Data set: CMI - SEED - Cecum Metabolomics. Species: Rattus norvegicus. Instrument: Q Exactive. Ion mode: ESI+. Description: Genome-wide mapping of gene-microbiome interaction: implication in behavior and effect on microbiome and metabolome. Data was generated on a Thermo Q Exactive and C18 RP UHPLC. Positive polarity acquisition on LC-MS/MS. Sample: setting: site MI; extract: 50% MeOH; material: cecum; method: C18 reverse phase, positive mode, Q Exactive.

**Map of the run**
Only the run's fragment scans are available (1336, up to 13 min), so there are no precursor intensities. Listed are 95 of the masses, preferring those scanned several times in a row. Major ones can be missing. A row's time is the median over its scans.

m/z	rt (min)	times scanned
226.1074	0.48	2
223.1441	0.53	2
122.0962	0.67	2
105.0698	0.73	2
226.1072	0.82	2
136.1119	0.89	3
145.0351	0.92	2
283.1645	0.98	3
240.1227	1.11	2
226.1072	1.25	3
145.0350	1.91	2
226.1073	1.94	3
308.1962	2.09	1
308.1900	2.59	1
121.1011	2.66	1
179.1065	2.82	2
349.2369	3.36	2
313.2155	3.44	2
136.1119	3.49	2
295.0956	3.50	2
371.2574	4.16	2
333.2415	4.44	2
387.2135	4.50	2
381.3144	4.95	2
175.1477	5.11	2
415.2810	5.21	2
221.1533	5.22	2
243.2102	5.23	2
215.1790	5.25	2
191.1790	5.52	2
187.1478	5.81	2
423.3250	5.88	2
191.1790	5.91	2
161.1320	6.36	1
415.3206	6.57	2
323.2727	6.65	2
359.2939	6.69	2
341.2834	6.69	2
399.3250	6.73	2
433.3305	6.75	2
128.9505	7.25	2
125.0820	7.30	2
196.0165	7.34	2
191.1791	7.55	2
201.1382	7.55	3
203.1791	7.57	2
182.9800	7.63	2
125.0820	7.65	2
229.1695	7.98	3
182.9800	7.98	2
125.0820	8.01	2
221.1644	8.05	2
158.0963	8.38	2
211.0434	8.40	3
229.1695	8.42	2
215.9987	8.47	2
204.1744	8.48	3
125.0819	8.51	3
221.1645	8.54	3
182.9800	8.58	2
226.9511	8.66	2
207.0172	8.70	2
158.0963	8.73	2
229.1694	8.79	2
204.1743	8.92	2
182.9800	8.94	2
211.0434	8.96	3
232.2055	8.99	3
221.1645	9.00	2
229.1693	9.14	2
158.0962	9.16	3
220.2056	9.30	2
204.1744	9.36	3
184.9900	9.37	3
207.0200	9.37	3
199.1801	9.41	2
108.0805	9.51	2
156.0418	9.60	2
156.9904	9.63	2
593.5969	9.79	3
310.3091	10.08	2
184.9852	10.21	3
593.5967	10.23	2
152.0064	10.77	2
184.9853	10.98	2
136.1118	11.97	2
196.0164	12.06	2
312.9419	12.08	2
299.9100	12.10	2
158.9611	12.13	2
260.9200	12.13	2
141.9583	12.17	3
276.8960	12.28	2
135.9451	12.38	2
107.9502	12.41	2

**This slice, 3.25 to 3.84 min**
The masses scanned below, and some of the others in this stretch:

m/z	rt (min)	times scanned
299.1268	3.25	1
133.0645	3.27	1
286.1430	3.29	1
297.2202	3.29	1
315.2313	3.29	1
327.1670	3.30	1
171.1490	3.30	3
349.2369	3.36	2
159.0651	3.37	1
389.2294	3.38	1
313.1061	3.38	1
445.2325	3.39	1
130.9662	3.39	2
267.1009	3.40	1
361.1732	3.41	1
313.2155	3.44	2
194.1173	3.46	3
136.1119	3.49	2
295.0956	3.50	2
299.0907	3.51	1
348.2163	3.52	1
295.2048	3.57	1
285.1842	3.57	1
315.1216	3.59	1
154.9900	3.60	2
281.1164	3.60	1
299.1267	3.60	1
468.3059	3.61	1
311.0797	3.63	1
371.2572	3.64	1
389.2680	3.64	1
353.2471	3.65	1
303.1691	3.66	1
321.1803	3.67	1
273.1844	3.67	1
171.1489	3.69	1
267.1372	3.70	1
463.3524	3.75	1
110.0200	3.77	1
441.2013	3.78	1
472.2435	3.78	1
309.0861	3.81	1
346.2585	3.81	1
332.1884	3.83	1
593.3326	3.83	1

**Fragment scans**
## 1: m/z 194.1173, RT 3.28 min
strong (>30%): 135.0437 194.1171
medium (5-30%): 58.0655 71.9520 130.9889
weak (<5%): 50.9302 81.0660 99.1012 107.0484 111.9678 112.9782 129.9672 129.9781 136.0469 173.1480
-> C11H16NO2+; most likely C11H16NO2 as [M]+. No structure assigned. Estimated probability 0.81.
Possible structures for C11H16NO2 [M]+ (probability):
48% (4-carboxyphenyl)methyl-trimethylazanium, C[N+](C)(C)Cc1ccc(C(=O)O)cc1
3% (3-carboxyphenyl)methyl-trimethylazanium, C[N+](C)(C)Cc1cccc(C(=O)O)c1
49% other
Annotated peaks:
58.0655 C3H8N+
135.0437 C8H7O2+
194.1171 C11H16NO2+ precursor

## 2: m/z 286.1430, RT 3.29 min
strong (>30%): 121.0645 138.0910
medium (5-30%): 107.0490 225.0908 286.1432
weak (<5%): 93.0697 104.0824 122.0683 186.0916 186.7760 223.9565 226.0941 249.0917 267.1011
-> Likely 3-(4-hydroxyphenyl)-N-[2-(4-hydroxyphenyl)ethyl]propanamide, O=C(CCc1ccc(O)cc1)NCCc1ccc(O)cc1 (C17H19NO3, [M+H]+). Estimated probability 0.72. Class: Phenols.
Possible structures for C17H19NO3 [M+H]+ (probability):
72% 3-(4-hydroxyphenyl)-N-[2-(4-hydroxyphenyl)ethyl]propanamide, O=C(CCc1ccc(O)cc1)NCCc1ccc(O)cc1
28% other
Annotated peaks:
107.0490 C7H7O+ hydroxybenzyl
121.0645 C8H9O+
138.0910 C8H12NO+
225.0908 C15H13O2+
286.1432 C17H20NO3+ precursor

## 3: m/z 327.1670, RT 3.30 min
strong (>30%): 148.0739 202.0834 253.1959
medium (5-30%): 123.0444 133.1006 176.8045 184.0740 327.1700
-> Ion formula probably C17H24N2NaO3+. Estimated probability 0.69.
Annotated peaks:
123.0444 C7H7O2+
133.1006 C10H13+
148.0739 C7H11NNaO+
202.0834 C10H13NNaO2+
327.1700 C17H24N2NaO3+ precursor

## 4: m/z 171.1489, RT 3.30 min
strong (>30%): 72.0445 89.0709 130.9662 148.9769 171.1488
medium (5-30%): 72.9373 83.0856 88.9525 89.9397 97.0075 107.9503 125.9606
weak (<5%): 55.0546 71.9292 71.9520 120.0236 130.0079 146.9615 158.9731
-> Ion formula probably C9H19N2O+. Some main peaks are unassigned, so the spectrum may be mixed.

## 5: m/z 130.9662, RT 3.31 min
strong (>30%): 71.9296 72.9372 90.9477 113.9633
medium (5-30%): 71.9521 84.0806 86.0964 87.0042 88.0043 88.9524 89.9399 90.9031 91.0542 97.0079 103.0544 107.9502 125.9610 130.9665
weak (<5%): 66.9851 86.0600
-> Likely inorganic or metal-containing ion. Estimated probability 0.80.

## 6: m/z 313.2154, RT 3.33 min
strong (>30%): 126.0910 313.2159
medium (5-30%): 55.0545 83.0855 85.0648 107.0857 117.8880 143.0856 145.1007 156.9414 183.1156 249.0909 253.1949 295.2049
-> Ion formula probably C21H29O2+. Estimated probability 0.54.
Annotated peaks:
55.0545 C4H7+
83.0855 C6H11+
85.0648 C5H9O+
107.0857 C8H11+
143.0856 C11H11+
145.1007 C11H13+
183.1156 C14H15+
253.1949 C19H25+
295.2049 C21H27O+
313.2159 C21H29O2+ precursor

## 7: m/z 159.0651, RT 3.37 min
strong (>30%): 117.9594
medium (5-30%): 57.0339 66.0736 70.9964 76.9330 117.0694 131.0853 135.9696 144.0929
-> Likely inorganic or metal-containing ion. Estimated probability 0.80.

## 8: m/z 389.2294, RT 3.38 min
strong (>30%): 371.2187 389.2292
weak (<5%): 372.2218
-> [M+Na]+ of C21H34O5; best candidate, uncertain: Arbaprostil, CCCCCC(C)(O)C=CC1C(O)CC(=O)C1CC=CCCCC(=O)O. Estimated probability 0.65. Class: Fatty Acyls.
Possible structures for C21H34O5 [M+Na]+ (probability):
65% Arbaprostil, CCCCCC(C)(O)C=CC1C(O)CC(=O)C1CC=CCCCC(=O)O
4% Prostaglandin E2 methyl ester, CCCCCC(O)C=CC1C(O)CC(=O)C1CC=CCCCC(=O)OC
3% CCCCCC(O)C=CC1C(CCCCCCC(=O)O)=C(C=O)CC1O
28% other
Annotated peaks:
371.2187 C21H32NaO4+
389.2292 C21H34NaO5+ precursor

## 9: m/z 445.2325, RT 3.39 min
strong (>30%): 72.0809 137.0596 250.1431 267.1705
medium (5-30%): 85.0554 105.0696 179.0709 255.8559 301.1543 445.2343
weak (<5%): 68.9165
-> [M+H]+ of C24H32N2O6; best candidate, uncertain: JBIR-94, COc1cc(CCC(=O)NCCCCNC(=O)CCc2ccc(O)c(OC)c2)ccc1O. Estimated probability 0.69. Class: Phenols.
Possible structures for C24H32N2O6 [M+H]+ (probability):
69% JBIR-94, COc1cc(CCC(=O)NCCCCNC(=O)CCc2ccc(O)c(OC)c2)ccc1O
31% other
Annotated peaks:
72.0809 C4H10N+
105.0696 C8H9+
137.0596 C8H9O2+
179.0709 C10H11O3+
250.1431 C14H20NO3+
267.1705 C14H23N2O3+
301.1543 C17H21N2O3+
445.2343 C24H33N2O6+ precursor

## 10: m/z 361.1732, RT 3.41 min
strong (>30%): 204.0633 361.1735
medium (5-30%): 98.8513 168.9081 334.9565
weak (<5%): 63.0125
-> Ion formula probably C17H26N2NaO5+. This scan alone may not settle the call. Estimated probability 0.78.
Annotated peaks:
204.0633 C9H11NNaO3+
361.1735 C17H26N2NaO5+ precursor

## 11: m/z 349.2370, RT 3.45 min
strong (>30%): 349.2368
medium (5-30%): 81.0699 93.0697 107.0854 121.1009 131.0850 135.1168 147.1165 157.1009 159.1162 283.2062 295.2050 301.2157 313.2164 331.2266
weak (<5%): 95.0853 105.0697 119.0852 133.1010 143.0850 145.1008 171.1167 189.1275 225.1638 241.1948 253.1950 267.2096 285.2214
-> [M+H]+ of C21H32O4; best candidate, uncertain: Alfadolone, CC12CC(=O)C3C(CCC4CC(O)CCC43C)C1CCC2C(=O)CO. Estimated probability 0.60. Class: Steroids and steroid derivatives.
Possible structures for C21H32O4 [M+H]+ (probability):
60% Alfadolone, CC12CC(=O)C3C(CCC4CC(O)CCC43C)C1CCC2C(=O)CO
7% CC(=O)C1(O)CCC2C3CCC4CC(O)CCC4(C)C3C(=O)CC21C
5% CC12CCCCC1CCC1C2C2CC3(C(O)O2)C(C(=O)CO)CCC13
4% CC12CCC(O)CC1CCC1C2C(=O)CC2(C)C1CCC(=O)C2(C)O
24% other
Annotated peaks:
81.0699 C6H9+
93.0697 C7H9+
95.0853 C7H11+
105.0697 C8H9+
107.0854 C8H11+
119.0852 C9H11+
121.1009 C9H13+
131.0850 C10H11+
133.1010 C10H13+
135.1168 C10H15+
143.0850 C11H11+
145.1008 C11H13+
147.1165 C11H15+
157.1009 C12H13+
159.1162 C12H15+
171.1167 C13H15+
189.1275 C13H17O+
241.1948 C18H25+
253.1950 C19H25+
267.2096 C20H27+
283.2062 C20H27O+
285.2214 C20H29O+
295.2050 C21H27O+
301.2157 C20H29O2+
313.2164 C21H29O2+
331.2266 C21H31O3+
349.2368 C21H33O4+ precursor

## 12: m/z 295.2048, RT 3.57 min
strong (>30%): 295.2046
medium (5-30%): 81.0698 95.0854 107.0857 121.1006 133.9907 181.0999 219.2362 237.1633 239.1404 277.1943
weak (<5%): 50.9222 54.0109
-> C21H27O+; most likely C21H26O as [M+H]+. No structure assigned. Estimated probability 0.79. Class: Steroids and steroid derivatives.
Possible structures for C21H28O2 [M+H-H2O]+ (probability):
13% dydrogesterone, CC(=O)C1CCC2C3C=CC4=CC(=O)CCC4(C)C3CCC12C
5% Guggulsterone e, CC=C1C(=O)CC2C3CCC4=CC(=O)CCC4(C)C3CCC12C
82% other
Annotated peaks:
81.0698 C6H9+
95.0854 C7H11+
107.0857 C8H11+
121.1006 C9H13+
237.1633 C18H21+
277.1943 C21H25+
295.2046 C21H27O+ precursor

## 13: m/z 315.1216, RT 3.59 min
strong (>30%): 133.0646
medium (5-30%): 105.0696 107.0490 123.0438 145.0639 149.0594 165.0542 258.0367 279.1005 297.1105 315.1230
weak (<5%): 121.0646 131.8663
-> C18H19O5+; most likely C18H18O5 as [M+H]+. No structure assigned. Estimated probability 0.98. Class: Furanoid lignans.
Possible structures for C18H18O5 [M+H]+ (probability):
26% 5-Hydroxyenterolactone, O=C1OCC(Cc2cccc(O)c2)C1Cc1cc(O)cc(O)c1
10% 4'-Hydroxyenterolactone, O=C1OCC(Cc2ccc(O)c(O)c2)C1Cc1cccc(O)c1
8% 4-Hydroxyenterolactone, O=C1OCC(Cc2cccc(O)c2)C1Cc1ccc(O)c(O)c1
4% 6'-Hydroxyenterolactone, O=C1OCC(Cc2cc(O)ccc2O)C1Cc1cccc(O)c1
4% 6-Hydroxyenterolactone, O=C1OCC(Cc2cccc(O)c2)C1Cc1cc(O)ccc1O
48% other
Annotated peaks:
105.0696 C8H9+
107.0490 C7H7O+
121.0646 C8H9O+
123.0438 C7H7O2+
133.0646 C9H9O+
145.0639 C10H9O+
149.0594 C9H9O2+
165.0542 C9H9O3+
279.1005 C18H15O3+
297.1105 C18H17O4+
315.1230 C18H19O5+ precursor

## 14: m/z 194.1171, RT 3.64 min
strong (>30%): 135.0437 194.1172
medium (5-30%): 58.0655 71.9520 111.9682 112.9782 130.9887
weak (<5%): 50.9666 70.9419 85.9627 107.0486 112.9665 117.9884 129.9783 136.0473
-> C11H16NO2+; most likely C11H16NO2 as [M]+. No structure assigned. Estimated probability 0.81.
Possible structures for C11H16NO2 [M]+ (probability):
48% (4-carboxyphenyl)methyl-trimethylazanium, C[N+](C)(C)Cc1ccc(C(=O)O)cc1
3% (3-carboxyphenyl)methyl-trimethylazanium, C[N+](C)(C)Cc1cccc(C(=O)O)c1
49% other
Annotated peaks:
58.0655 C3H8N+
135.0437 C8H7O2+
194.1172 C11H16NO2+ precursor

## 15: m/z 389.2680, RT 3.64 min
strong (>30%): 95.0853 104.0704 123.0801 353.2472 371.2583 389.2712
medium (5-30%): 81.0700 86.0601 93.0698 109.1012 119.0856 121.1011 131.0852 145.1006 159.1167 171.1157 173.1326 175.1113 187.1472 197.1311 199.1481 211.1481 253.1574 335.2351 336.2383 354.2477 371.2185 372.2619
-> Ion formula probably C24H37O4+. Estimated probability 0.76.
Annotated peaks:
81.0700 C6H9+
93.0698 C7H9+
95.0853 C7H11+
109.1012 C8H13+
119.0856 C9H11+
121.1011 C9H13+
123.0801 C8H11O+
131.0852 C10H11+
145.1006 C11H13+
159.1167 C12H15+
171.1157 C13H15+
173.1326 C13H17+
175.1113 C12H15O+
187.1472 C14H19+
199.1481 C15H19+
211.1481 C16H19+
353.2472 C24H33O2+
371.2583 C24H35O3+
389.2712 C24H37O4+ precursor

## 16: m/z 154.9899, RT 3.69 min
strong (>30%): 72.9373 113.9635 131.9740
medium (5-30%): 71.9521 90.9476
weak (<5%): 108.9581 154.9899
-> Likely inorganic or metal-containing ion. Estimated probability 0.80.

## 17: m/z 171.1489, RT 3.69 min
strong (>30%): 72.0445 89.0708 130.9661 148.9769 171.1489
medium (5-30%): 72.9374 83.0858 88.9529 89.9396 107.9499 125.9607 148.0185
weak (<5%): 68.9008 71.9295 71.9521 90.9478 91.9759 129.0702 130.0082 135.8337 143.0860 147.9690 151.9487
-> Ion formula probably C9H19N2O+. Some main peaks are unassigned, so the spectrum may be mixed.

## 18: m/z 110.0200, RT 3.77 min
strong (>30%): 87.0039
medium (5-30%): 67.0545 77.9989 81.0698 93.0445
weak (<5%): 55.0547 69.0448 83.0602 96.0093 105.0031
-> Unknown.

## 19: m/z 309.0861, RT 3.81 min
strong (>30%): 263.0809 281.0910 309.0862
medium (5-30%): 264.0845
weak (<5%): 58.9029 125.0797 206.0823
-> Likely Flazin, O=C(O)c1cc2c([nH]c3ccccc32)c(-c2ccc(CO)o2)n1 (C17H12N2O4, [M+H]+). Estimated probability 0.75.
Possible structures for C17H12N2O4 [M+H]+ (probability):
75% Flazin, O=C(O)c1cc2c([nH]c3ccccc32)c(-c2ccc(CO)o2)n1
25% other
Annotated peaks:
263.0809 C16H11N2O2+
281.0910 C16H13N2O3+
309.0862 C17H13N2O4+ precursor

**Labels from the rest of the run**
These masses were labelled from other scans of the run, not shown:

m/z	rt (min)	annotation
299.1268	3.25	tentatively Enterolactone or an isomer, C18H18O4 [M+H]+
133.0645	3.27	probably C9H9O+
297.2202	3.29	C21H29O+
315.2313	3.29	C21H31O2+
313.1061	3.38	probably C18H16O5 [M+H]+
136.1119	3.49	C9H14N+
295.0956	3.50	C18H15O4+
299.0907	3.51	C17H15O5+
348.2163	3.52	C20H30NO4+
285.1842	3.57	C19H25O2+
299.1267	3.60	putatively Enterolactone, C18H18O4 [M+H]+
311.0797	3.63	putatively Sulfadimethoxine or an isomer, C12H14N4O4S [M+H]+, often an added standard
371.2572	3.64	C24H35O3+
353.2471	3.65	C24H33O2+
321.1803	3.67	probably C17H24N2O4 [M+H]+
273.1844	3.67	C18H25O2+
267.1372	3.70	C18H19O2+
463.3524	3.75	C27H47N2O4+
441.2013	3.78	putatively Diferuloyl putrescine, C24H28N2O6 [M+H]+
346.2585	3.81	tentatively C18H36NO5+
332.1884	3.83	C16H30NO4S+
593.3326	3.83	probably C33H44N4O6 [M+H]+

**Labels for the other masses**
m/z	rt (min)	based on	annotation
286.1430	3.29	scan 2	likely 3-(4-hydroxyphenyl)-N-[2-(4-hydroxyphenyl)ethyl]propanamide, C17H19NO3 [M+H]+
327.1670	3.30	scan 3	tentatively C17H24N2NaO3+
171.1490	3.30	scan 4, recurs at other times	tentatively C9H19N2O+ (the spectrum may be mixed) (perhaps background, or a peak's tail)
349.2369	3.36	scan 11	tentatively Alfadolone, C21H32O4 [M+H]+
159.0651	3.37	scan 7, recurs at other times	probably an inorganic or metal-containing ion (perhaps background, or a peak's tail)
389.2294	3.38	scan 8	tentatively Arbaprostil, C21H34O5 [M+Na]+
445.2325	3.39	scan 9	tentatively JBIR-94, C24H32N2O6 [M+H]+
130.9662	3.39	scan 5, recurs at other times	probably an inorganic or metal-containing ion (perhaps background, or a peak's tail)
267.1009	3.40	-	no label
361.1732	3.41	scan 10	tentatively C17H26N2NaO5+
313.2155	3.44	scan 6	tentatively C21H29O2+
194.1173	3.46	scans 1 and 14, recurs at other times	probably C11H16NO2 [M]+ (perhaps background, or a peak's tail)
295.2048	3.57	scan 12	probably C21H26O [M+H]+
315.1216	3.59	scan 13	probably C18H18O5 [M+H]+
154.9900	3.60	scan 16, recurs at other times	probably an inorganic or metal-containing ion (perhaps background, or a peak's tail)
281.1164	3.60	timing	probably [M+H-H2O]+ of the molecule that gives 299.1267 (putatively Enterolactone)
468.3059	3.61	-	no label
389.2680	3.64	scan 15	tentatively C24H37O4+
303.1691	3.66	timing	probably [M+H-H2O]+ of the molecule that gives 321.1803 (C17H24N2O4)
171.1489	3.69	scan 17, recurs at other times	tentatively C9H19N2O+ (the spectrum may be mixed) (perhaps background, or a peak's tail)
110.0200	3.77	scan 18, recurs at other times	no label (perhaps background, or a peak's tail)
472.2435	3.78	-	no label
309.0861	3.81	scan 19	likely Flazin, C17H12N2O4 [M+H]+

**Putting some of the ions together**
- At 3.60 min, 2 masses probably come from one molecule, putatively Enterolactone (C18H18O4): 299.1267 [M+H]+ and 281.1164 [M+H-H2O]+.
- At 3.67 min, 2 masses probably come from one molecule, C17H24N2O4: 321.1803 [M+H]+ and 303.1691 [M+H-H2O]+.